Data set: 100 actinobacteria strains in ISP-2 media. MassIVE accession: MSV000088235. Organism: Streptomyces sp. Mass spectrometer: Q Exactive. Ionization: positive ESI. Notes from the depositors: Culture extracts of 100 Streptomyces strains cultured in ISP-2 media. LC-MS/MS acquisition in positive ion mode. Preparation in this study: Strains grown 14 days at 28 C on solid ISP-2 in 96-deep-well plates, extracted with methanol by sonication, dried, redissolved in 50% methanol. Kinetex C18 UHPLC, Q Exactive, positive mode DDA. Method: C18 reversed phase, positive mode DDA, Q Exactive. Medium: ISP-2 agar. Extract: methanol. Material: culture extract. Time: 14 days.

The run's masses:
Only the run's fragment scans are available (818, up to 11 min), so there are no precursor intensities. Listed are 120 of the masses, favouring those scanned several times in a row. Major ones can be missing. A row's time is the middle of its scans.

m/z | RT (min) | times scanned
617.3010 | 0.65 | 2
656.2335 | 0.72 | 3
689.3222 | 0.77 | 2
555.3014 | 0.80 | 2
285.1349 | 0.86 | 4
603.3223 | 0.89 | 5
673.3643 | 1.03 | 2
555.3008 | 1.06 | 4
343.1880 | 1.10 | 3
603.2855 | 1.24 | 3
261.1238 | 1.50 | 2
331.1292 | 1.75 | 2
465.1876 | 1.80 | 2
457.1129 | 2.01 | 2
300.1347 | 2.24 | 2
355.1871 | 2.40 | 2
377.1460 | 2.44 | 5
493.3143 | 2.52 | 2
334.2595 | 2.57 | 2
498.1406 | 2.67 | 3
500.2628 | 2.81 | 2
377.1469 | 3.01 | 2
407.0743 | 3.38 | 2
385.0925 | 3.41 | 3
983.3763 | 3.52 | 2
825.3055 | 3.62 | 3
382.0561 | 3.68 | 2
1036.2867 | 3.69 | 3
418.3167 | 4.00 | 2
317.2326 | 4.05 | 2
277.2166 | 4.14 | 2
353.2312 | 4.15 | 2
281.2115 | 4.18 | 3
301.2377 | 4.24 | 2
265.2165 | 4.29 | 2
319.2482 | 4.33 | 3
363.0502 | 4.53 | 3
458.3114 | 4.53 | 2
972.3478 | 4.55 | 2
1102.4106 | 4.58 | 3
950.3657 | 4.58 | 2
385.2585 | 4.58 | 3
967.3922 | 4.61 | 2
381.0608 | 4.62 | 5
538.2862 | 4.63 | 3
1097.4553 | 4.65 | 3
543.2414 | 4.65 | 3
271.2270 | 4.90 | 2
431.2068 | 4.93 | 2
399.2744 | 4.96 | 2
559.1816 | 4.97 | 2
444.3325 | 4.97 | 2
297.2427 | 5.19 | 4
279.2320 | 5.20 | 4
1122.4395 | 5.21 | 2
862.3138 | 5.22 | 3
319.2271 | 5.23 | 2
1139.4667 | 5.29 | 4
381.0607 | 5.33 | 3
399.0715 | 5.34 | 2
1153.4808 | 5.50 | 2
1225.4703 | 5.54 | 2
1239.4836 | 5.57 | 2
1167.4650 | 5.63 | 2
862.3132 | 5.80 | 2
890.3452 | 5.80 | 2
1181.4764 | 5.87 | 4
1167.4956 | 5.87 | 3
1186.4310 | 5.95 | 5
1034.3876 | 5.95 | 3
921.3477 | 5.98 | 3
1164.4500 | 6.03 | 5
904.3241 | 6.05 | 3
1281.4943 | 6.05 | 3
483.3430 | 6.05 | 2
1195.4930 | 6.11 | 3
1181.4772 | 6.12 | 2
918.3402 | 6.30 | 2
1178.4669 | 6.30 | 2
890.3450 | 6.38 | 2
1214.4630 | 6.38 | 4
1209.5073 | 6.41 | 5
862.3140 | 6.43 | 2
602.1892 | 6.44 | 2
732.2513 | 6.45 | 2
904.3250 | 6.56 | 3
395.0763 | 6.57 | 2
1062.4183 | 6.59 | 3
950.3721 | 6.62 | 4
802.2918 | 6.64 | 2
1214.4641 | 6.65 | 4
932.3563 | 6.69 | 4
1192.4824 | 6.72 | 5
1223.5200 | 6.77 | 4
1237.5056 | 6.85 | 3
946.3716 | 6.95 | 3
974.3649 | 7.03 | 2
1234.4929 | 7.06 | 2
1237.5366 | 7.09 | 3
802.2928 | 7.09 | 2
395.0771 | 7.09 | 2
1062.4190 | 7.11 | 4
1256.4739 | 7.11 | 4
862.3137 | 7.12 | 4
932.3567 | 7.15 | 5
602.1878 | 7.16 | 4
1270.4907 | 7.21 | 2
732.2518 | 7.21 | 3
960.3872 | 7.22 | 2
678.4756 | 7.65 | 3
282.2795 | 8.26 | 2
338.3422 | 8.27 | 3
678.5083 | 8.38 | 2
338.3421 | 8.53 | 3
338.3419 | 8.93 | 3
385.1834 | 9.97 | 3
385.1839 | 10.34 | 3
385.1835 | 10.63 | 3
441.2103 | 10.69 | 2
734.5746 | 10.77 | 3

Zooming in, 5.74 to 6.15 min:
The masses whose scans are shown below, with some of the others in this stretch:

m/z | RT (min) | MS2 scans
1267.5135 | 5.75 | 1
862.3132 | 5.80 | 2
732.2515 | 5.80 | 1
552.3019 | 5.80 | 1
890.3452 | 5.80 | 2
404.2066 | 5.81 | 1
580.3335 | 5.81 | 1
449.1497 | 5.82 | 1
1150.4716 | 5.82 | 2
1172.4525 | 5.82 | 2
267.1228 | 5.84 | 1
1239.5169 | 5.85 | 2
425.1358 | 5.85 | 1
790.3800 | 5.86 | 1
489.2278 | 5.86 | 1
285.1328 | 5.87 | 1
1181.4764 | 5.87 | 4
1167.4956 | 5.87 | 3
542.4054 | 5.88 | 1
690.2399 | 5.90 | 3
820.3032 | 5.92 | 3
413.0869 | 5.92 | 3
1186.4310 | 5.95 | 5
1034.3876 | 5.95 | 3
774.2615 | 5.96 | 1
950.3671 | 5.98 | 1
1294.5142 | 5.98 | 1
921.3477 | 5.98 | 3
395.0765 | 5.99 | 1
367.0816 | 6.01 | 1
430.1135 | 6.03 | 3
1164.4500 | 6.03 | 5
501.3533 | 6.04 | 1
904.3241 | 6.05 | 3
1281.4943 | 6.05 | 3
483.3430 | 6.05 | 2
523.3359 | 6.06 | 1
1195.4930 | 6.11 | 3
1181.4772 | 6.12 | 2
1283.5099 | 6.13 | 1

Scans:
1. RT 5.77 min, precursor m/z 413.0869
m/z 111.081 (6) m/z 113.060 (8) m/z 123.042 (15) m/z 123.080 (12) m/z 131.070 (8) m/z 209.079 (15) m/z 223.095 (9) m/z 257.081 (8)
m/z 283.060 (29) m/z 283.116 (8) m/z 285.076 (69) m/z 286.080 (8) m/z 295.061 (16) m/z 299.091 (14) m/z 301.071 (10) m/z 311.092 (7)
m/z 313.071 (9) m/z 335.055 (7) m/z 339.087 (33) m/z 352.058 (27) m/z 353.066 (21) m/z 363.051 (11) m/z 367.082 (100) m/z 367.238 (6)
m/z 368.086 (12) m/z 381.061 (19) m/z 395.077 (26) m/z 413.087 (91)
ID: Ion C21H17O9+, likely [M+H]+ of C21H16O9; structure open. (p = 0.97).
Assigned peaks:
- 413.087 = C21H17O9+ (precursor)
- 395.077 = C21H15O8+ (H2O lost)
- 381.061 = C20H13O8+ (CH4O lost)
- 367.082 = C20H15O7+ (CH2O2 lost)
- 363.051 = C20H11O7+
- 353.066 = C19H13O7+ (C2H4O2 lost)
- 352.058 = C19H12O7+•
- 339.087 = C19H15O6+ (C2H2O3 lost)
- 335.055 = C19H11O6+ (C2H6O3 lost)
- 313.071 = C17H13O6+ (C4H4O3 lost)
- 311.092 = C18H15O5+ (C3H2O4 lost)
- 301.071 = C16H13O6+ (C5H4O3 lost)
- 299.091 = C17H15O5+ (C4H2O4 lost)
- 295.061 = C17H11O5+ (C4H6O4 lost)
- 285.076 = C16H13O5+ (C5H4O4 lost)
- 283.060 = C16H11O5+ (C5H6O4 lost)
- 257.081 = C15H13O4+ (C6H4O5 lost)
- 113.060 = C6H9O2+

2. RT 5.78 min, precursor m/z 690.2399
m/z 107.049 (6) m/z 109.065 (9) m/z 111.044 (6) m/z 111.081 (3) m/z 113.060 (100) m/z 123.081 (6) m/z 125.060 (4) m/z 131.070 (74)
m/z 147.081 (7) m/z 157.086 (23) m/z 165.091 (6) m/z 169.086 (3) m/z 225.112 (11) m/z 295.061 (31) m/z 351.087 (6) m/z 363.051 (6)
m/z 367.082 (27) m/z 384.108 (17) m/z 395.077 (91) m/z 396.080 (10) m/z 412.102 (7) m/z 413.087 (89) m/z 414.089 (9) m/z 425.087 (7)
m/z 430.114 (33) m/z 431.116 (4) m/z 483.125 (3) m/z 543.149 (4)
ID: Ion C33H40NO15+, likely [M+H]+ of C33H39NO15; structure open. (p = 0.99).
Assigned peaks:
- 430.114 = C21H20NO9+
- 425.087 = C22H17O9+
- 413.087 = C21H17O9+
- 412.102 = C21H18NO8+
- 395.077 = C21H15O8+
- 384.108 = C20H18NO7+
- 367.082 = C20H15O7+
- 363.051 = C20H11O7+
- 351.087 = C20H15O6+
- 295.061 = C17H11O5+
- 225.112 = C12H17O4+
- 165.091 = C10H13O2+
- 157.086 = C8H13O3+
- 147.081 = C10H11O+
- 131.070 = C6H11O3+
- 123.081 = C8H11O+
- 113.060 = C6H9O2+
- 111.044 = C6H7O2+
- 109.065 = C7H9O+
- 107.049 = C7H7O+

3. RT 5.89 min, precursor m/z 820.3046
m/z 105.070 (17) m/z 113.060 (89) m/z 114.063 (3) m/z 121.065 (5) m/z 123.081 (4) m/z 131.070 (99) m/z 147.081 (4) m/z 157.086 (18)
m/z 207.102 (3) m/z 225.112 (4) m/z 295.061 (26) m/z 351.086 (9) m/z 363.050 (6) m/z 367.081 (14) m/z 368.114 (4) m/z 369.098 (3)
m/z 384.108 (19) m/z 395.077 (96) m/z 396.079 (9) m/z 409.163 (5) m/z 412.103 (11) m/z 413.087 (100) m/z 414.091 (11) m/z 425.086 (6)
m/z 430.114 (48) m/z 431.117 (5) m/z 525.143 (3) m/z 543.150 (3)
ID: Ion C39H50NO18+, likely [M+H]+ of C39H49NO18; structure open. (p = 0.98).
Assigned peaks:
- 430.114 = C21H20NO9+
- 425.086 = C22H17O9+
- 413.087 = C21H17O9+
- 412.103 = C21H18NO8+
- 409.163 = C24H25O6+
- 395.077 = C21H15O8+
- 384.108 = C20H18NO7+
- 367.081 = C20H15O7+
- 363.050 = C20H11O7+
- 351.086 = C20H15O6+
- 295.061 = C17H11O5+
- 157.086 = C8H13O3+
- 131.070 = C6H11O3+
- 121.065 = C8H9O+
- 113.060 = C6H9O2+
- 105.070 = C8H9+

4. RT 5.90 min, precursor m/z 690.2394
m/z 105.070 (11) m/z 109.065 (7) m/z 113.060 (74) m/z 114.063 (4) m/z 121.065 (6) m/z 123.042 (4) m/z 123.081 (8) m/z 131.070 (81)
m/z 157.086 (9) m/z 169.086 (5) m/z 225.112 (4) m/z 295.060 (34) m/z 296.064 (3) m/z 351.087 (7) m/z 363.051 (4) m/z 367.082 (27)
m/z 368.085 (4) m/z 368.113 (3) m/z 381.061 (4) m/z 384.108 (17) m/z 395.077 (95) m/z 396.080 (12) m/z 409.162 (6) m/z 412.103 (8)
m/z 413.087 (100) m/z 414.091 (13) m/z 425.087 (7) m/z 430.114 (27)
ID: Ion C33H40NO15+, likely [M+H]+ of C33H39NO15; structure open. (p = 0.99).
Assigned peaks:
- 430.114 = C21H20NO9+
- 425.087 = C22H17O9+
- 413.087 = C21H17O9+
- 412.103 = C21H18NO8+
- 395.077 = C21H15O8+
- 384.108 = C20H18NO7+
- 367.082 = C20H15O7+
- 351.087 = C20H15O6+
- 295.060 = C17H11O5+
- 169.086 = C9H13O3+
- 157.086 = C8H13O3+
- 131.070 = C6H11O3+
- 123.081 = C8H11O+
- 121.065 = C8H9O+
- 113.060 = C6H9O2+
- 109.065 = C7H9O+
- 105.070 = C8H9+

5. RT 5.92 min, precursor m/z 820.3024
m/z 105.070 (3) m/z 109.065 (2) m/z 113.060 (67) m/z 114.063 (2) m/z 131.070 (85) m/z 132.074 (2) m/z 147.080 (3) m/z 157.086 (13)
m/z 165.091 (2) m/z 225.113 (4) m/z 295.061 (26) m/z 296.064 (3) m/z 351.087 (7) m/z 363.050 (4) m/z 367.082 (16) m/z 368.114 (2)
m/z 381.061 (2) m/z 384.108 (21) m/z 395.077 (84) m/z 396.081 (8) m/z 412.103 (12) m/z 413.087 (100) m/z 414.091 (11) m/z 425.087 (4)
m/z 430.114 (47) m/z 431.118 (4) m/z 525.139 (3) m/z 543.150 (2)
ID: Ion C39H50NO18+, likely [M+H]+ of C39H49NO18; structure open. (p = 0.98).
Assigned peaks:
- 430.114 = C21H20NO9+
- 425.087 = C22H17O9+
- 413.087 = C21H17O9+
- 412.103 = C21H18NO8+
- 395.077 = C21H15O8+
- 384.108 = C20H18NO7+
- 367.082 = C20H15O7+
- 363.050 = C20H11O7+
- 351.087 = C20H15O6+
- 295.061 = C17H11O5+
- 225.113 = C12H17O4+
- 157.086 = C8H13O3+
- 131.070 = C6H11O3+
- 113.060 = C6H9O2+

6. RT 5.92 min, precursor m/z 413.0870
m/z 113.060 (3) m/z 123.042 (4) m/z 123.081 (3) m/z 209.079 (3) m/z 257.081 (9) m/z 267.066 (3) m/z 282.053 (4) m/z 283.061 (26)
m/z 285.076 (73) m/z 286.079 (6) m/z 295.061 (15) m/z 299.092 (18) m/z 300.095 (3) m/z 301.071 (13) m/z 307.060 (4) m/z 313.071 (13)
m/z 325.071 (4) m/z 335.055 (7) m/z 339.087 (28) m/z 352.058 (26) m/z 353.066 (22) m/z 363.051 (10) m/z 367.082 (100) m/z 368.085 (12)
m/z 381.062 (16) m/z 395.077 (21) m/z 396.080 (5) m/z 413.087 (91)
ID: Ion formula C21H17O9+; adduct and structure open. (p = 1.00).
Assigned peaks:
- 413.087 = C21H17O9+ (precursor)
- 395.077 = C21H15O8+ (H2O lost)
- 381.062 = C20H13O8+ (CH4O lost)
- 367.082 = C20H15O7+ (CH2O2 lost)
- 363.051 = C20H11O7+
- 353.066 = C19H13O7+ (C2H4O2 lost)
- 352.058 = C19H12O7+•
- 339.087 = C19H15O6+ (C2H2O3 lost)
- 335.055 = C19H11O6+ (C2H6O3 lost)
- 313.071 = C17H13O6+ (C4H4O3 lost)
- 301.071 = C16H13O6+ (C5H4O3 lost)
- 299.092 = C17H15O5+ (C4H2O4 lost)
- 295.061 = C17H11O5+ (C4H6O4 lost)
- 285.076 = C16H13O5+ (C5H4O4 lost)
- 283.061 = C16H11O5+ (C5H6O4 lost)
- 257.081 = C15H13O4+ (C6H4O5 lost)

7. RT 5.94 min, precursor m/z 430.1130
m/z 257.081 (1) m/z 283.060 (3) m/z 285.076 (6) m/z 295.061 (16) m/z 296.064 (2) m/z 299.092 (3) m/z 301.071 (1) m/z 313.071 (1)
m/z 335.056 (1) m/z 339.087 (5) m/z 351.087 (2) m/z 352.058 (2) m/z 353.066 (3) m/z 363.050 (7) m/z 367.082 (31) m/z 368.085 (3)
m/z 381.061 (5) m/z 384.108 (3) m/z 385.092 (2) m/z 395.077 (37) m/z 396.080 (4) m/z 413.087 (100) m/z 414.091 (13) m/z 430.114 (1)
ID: Ion formula C21H20NO9+; adduct and structure open. (p = 0.99). Likely class: Tetracyclines.
Assigned peaks:
- 430.114 = C21H20NO9+ (precursor)
- 413.087 = C21H17O9+ (NH3 lost)
- 395.077 = C21H15O8+ (H2O + NH3 lost)
- 381.061 = C20H13O8+
- 367.082 = C20H15O7+ (CH5NO2 lost)
- 363.050 = C20H11O7+
- 339.087 = C19H15O6+ (C2H5NO3 lost)
- 295.061 = C17H11O5+ (C4H9NO4 lost)
- 285.076 = C16H13O5+ (C5H7NO4 lost)

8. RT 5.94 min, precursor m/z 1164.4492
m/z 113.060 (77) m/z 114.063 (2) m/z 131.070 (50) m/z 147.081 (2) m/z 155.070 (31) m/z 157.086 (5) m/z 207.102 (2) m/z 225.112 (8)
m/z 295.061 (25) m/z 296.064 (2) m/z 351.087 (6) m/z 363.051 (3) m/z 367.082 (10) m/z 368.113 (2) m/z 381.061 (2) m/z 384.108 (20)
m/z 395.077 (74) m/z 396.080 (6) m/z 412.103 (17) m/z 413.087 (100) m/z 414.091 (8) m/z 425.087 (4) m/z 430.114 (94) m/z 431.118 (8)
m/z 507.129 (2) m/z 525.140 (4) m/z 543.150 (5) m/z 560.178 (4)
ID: Fragments with one fitting formula: 157.086 C8H13O3+, 155.070 C8H11O3+, 131.070 C6H11O3+, 113.060 C6H9O2+.

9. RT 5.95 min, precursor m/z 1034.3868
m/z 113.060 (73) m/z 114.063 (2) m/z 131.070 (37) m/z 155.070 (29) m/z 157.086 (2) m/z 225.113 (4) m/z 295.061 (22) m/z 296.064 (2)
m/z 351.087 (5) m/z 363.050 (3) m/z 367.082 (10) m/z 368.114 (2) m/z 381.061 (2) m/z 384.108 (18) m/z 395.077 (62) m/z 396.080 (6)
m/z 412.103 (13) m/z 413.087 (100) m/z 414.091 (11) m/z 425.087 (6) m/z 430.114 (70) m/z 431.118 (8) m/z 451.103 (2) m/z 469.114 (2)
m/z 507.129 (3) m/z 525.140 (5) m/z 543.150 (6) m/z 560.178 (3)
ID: Fragments with one fitting formula: 155.070 C8H11O3+, 131.070 C6H11O3+, 113.060 C6H9O2+.

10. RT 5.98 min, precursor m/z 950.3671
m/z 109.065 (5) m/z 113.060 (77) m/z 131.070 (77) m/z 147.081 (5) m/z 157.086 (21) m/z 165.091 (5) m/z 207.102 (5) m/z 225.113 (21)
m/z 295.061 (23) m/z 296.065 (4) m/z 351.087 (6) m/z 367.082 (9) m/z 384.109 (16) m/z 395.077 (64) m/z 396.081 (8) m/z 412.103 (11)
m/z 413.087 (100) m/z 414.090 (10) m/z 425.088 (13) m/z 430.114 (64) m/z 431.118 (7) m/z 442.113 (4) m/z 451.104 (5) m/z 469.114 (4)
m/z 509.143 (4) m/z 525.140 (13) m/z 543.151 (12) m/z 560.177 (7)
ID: Fragments with one fitting formula: 157.086 C8H13O3+, 131.070 C6H11O3+, 113.060 C6H9O2+, 109.065 C7H9O+.

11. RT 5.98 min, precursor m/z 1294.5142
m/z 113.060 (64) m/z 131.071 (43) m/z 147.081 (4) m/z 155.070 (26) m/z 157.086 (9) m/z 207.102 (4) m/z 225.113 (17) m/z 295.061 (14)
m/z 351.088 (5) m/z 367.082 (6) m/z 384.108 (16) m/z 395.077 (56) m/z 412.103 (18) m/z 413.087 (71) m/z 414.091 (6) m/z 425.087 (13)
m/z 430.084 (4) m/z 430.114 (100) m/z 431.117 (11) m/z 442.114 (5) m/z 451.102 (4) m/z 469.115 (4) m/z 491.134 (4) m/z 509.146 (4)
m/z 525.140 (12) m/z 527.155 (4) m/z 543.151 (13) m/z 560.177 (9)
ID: Fragments with one fitting formula: 157.086 C8H13O3+, 155.070 C8H11O3+, 131.071 C6H11O3+, 113.060 C6H9O2+.

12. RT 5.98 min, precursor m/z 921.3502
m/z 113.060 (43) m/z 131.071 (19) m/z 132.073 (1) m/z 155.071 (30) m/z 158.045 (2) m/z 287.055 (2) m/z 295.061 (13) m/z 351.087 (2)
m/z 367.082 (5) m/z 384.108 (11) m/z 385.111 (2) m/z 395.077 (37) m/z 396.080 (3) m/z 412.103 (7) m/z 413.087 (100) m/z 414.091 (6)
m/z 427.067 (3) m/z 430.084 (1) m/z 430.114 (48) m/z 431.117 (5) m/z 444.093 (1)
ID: Fragments with one fitting formula: 155.071 C8H11O3+, 131.071 C6H11O3+, 113.060 C6H9O2+.

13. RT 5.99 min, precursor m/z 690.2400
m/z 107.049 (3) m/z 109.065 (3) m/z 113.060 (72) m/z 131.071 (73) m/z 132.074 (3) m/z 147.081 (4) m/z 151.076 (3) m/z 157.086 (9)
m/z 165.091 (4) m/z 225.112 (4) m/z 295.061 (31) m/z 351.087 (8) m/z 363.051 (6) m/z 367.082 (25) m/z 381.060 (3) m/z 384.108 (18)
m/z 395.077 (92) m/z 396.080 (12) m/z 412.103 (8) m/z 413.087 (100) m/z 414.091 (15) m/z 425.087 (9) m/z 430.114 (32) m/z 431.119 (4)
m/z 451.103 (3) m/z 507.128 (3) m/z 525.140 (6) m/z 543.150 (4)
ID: Ion C33H40NO15+, likely [M+H]+ of C33H39NO15; structure open. (p = 0.99).
Assigned peaks:
- 543.150 = C27H27O12+ (C6H13NO3 lost)
- 525.140 = C27H25O11+ (C6H15NO4 lost)
- 430.114 = C21H20NO9+
- 425.087 = C22H17O9+
- 413.087 = C21H17O9+
- 412.103 = C21H18NO8+
- 395.077 = C21H15O8+
- 384.108 = C20H18NO7+
- 367.082 = C20H15O7+
- 363.051 = C20H11O7+
- 351.087 = C20H15O6+
- 295.061 = C17H11O5+
- 157.086 = C8H13O3+
- 131.071 = C6H11O3+
- 113.060 = C6H9O2+

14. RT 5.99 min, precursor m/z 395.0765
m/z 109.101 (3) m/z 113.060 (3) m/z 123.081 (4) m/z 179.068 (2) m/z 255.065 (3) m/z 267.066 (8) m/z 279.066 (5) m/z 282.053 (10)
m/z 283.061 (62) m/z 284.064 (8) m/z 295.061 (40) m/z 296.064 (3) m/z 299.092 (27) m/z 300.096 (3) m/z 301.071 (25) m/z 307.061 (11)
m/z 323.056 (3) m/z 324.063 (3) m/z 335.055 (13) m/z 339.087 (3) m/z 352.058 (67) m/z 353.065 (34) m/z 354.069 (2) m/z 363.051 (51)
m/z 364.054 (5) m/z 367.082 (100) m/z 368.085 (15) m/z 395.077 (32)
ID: Ion C21H15O8+, likely [M+H]+ of C21H14O8; structure open. (p = 0.73).
Assigned peaks:
- 395.077 = C21H15O8+ (precursor)
- 367.082 = C20H15O7+ (CO lost)
- 363.051 = C20H11O7+ (CH4O lost)
- 353.065 = C19H13O7+ (C2H2O lost)
- 352.058 = C19H12O7+•
- 335.055 = C19H11O6+ (C2H4O2 lost)
- 307.061 = C18H11O5+ (C3H4O3 lost)
- 295.061 = C17H11O5+ (C4H4O3 lost)
- 283.061 = C16H11O5+ (C5H4O3 lost)
- 279.066 = C17H11O4+ (C4H4O4 lost)
- 267.066 = C16H11O4+ (C5H4O4 lost)

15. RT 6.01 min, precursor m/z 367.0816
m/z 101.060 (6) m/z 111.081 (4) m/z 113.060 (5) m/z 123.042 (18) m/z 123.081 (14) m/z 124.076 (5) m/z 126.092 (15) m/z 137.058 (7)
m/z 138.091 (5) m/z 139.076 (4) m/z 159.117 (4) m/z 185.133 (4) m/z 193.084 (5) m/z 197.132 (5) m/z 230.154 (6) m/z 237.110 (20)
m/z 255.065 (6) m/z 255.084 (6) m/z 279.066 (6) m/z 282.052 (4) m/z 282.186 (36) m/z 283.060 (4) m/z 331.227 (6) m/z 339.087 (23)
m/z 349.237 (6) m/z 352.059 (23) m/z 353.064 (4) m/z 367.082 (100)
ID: Precursor loses CO to 339.087. Fragments with one fitting formula: 159.117 C12H15+, 126.092 C7H12NO+, 124.076 C7H10NO+, 123.081 C8H11O+, 113.060 C6H9O2+, 111.081 C7H11O+.

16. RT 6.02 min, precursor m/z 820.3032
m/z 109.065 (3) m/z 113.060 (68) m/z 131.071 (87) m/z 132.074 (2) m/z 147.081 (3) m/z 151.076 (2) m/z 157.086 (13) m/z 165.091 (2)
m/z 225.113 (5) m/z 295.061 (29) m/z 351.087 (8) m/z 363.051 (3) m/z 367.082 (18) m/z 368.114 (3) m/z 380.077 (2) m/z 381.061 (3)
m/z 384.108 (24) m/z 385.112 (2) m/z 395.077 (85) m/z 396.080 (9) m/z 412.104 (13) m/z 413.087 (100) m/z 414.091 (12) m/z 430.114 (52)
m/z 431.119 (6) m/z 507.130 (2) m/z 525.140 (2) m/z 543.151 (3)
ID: Ion C39H50NO18+, likely [M+H]+ of C39H49NO18; structure open. (p = 0.98).
Assigned peaks:
- 430.114 = C21H20NO9+
- 413.087 = C21H17O9+
- 412.104 = C21H18NO8+
- 395.077 = C21H15O8+
- 384.108 = C20H18NO7+
- 367.082 = C20H15O7+
- 351.087 = C20H15O6+
- 295.061 = C17H11O5+
- 225.113 = C12H17O4+
- 157.086 = C8H13O3+
- 131.071 = C6H11O3+
- 113.060 = C6H9O2+

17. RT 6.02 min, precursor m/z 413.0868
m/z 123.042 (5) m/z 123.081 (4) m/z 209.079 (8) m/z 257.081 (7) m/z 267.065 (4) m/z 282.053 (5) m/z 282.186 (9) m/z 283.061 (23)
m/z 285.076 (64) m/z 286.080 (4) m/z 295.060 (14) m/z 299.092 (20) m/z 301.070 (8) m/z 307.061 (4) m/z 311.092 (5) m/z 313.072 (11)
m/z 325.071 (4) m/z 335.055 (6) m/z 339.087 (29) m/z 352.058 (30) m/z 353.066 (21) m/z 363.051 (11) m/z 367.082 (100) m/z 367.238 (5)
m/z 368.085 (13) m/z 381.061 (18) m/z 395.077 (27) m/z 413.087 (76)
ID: Ion C21H17O9+, likely [M+H]+ of C21H16O9; structure open. (p = 0.97).
Assigned peaks:
- 413.087 = C21H17O9+ (precursor)
- 395.077 = C21H15O8+ (H2O lost)
- 381.061 = C20H13O8+ (CH4O lost)
- 367.082 = C20H15O7+ (CH2O2 lost)
- 363.051 = C20H11O7+
- 353.066 = C19H13O7+ (C2H4O2 lost)
- 352.058 = C19H12O7+•
- 339.087 = C19H15O6+ (C2H2O3 lost)
- 335.055 = C19H11O6+ (C2H6O3 lost)
- 325.071 = C18H13O6+ (C3H4O3 lost)
- 313.072 = C17H13O6+ (C4H4O3 lost)
- 311.092 = C18H15O5+ (C3H2O4 lost)
- 301.070 = C16H13O6+ (C5H4O3 lost)
- 299.092 = C17H15O5+ (C4H2O4 lost)
- 295.060 = C17H11O5+ (C4H6O4 lost)
- 285.076 = C16H13O5+ (C5H4O4 lost)
- 283.061 = C16H11O5+ (C5H6O4 lost)
- 267.065 = C16H11O4+ (C5H6O5 lost)
- 257.081 = C15H13O4+ (C6H4O5 lost)

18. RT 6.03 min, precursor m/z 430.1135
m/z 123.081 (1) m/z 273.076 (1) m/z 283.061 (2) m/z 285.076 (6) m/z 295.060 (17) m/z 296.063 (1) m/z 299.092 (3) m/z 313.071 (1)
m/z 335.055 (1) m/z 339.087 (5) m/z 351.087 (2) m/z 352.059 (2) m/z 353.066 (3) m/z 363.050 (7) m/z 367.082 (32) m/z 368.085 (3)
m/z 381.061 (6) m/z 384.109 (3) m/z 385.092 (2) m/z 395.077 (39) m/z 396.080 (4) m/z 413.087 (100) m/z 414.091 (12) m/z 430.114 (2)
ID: Ion formula C21H20NO9+; adduct and structure open. (p = 0.99). Likely class: Tetracyclines.
Assigned peaks:
- 430.114 = C21H20NO9+ (precursor)
- 413.087 = C21H17O9+ (NH3 lost)
- 395.077 = C21H15O8+ (H2O + NH3 lost)
- 381.061 = C20H13O8+
- 367.082 = C20H15O7+ (CH5NO2 lost)
- 363.050 = C20H11O7+
- 339.087 = C19H15O6+ (C2H5NO3 lost)
- 295.060 = C17H11O5+ (C4H9NO4 lost)
- 285.076 = C16H13O5+ (C5H7NO4 lost)

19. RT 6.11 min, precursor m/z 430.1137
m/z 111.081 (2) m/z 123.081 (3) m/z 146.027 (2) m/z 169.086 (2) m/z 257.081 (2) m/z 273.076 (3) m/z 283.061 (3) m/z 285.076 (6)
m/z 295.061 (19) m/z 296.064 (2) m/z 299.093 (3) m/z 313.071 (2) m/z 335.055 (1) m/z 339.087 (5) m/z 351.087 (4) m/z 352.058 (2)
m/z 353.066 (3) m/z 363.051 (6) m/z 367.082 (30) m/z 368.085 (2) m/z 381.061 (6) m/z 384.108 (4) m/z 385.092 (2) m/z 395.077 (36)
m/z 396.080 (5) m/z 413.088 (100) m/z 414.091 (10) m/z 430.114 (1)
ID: Ion formula C21H20NO9+; adduct and structure open. (p = 0.99). Likely class: Tetracyclines.
Assigned peaks:
- 430.114 = C21H20NO9+ (precursor)
- 413.088 = C21H17O9+ (NH3 lost)
- 395.077 = C21H15O8+ (H2O + NH3 lost)
- 381.061 = C20H13O8+
- 367.082 = C20H15O7+ (CH5NO2 lost)
- 363.051 = C20H11O7+
- 339.087 = C19H15O6+ (C2H5NO3 lost)
- 295.061 = C17H11O5+ (C4H9NO4 lost)
- 285.076 = C16H13O5+ (C5H7NO4 lost)

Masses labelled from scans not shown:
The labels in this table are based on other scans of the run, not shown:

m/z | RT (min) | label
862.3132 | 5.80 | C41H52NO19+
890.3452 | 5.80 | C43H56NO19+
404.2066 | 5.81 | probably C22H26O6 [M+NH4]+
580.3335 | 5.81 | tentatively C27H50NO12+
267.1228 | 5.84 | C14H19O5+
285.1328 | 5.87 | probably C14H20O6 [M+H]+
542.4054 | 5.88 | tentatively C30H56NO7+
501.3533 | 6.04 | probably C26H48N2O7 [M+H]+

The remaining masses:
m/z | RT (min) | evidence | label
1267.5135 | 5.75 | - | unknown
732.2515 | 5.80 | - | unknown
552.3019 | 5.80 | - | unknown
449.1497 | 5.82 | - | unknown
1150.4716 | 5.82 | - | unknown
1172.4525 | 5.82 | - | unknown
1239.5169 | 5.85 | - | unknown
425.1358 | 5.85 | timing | probably [M+K]+ of the molecule that gives 404.2066 (C22H26O6)
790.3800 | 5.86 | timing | probably [2M+NH4]+ of the molecule that gives 404.2066 (C22H26O6)
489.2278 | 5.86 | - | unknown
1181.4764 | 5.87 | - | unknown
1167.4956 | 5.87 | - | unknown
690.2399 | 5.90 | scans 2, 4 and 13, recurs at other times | probably C33H39NO15 [M+H]+ (perhaps background, or a peak's tail)
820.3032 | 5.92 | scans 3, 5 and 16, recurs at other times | probably C39H49NO18 [M+H]+ (perhaps background, or a peak's tail)
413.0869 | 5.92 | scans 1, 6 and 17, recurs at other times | probably C21H16O9 [M+H]+ (perhaps background, or a peak's tail)
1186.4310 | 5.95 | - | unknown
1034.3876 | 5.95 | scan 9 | unknown
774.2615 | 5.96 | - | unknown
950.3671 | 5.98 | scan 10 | unknown
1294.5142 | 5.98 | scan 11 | unknown
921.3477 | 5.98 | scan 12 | unknown
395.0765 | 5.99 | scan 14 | probably C21H14O8 [M+H]+
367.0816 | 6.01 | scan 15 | unknown
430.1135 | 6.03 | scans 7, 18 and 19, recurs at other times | C21H20NO9+ (perhaps background, or a peak's tail)
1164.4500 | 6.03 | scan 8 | unknown
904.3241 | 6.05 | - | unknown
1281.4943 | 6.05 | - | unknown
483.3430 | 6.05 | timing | probably [M+H-H2O]+ of the molecule that gives 501.3533 (C26H48N2O7)
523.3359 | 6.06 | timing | probably [M+Na]+ of the molecule that gives 501.3533 (C26H48N2O7)
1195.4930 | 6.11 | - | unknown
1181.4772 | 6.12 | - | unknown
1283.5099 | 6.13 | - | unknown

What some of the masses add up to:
- At 5.81 min, 3 masses probably come from one molecule, C22H26O6: 404.2066 [M+NH4]+, 425.1358 [M+K]+ and 790.3800 [2M+NH4]+.
- At 6.04 min, 3 masses probably come from one molecule, C26H48N2O7: 501.3533 [M+H]+, 523.3359 [M+Na]+ and 483.3430 [M+H-H2O]+.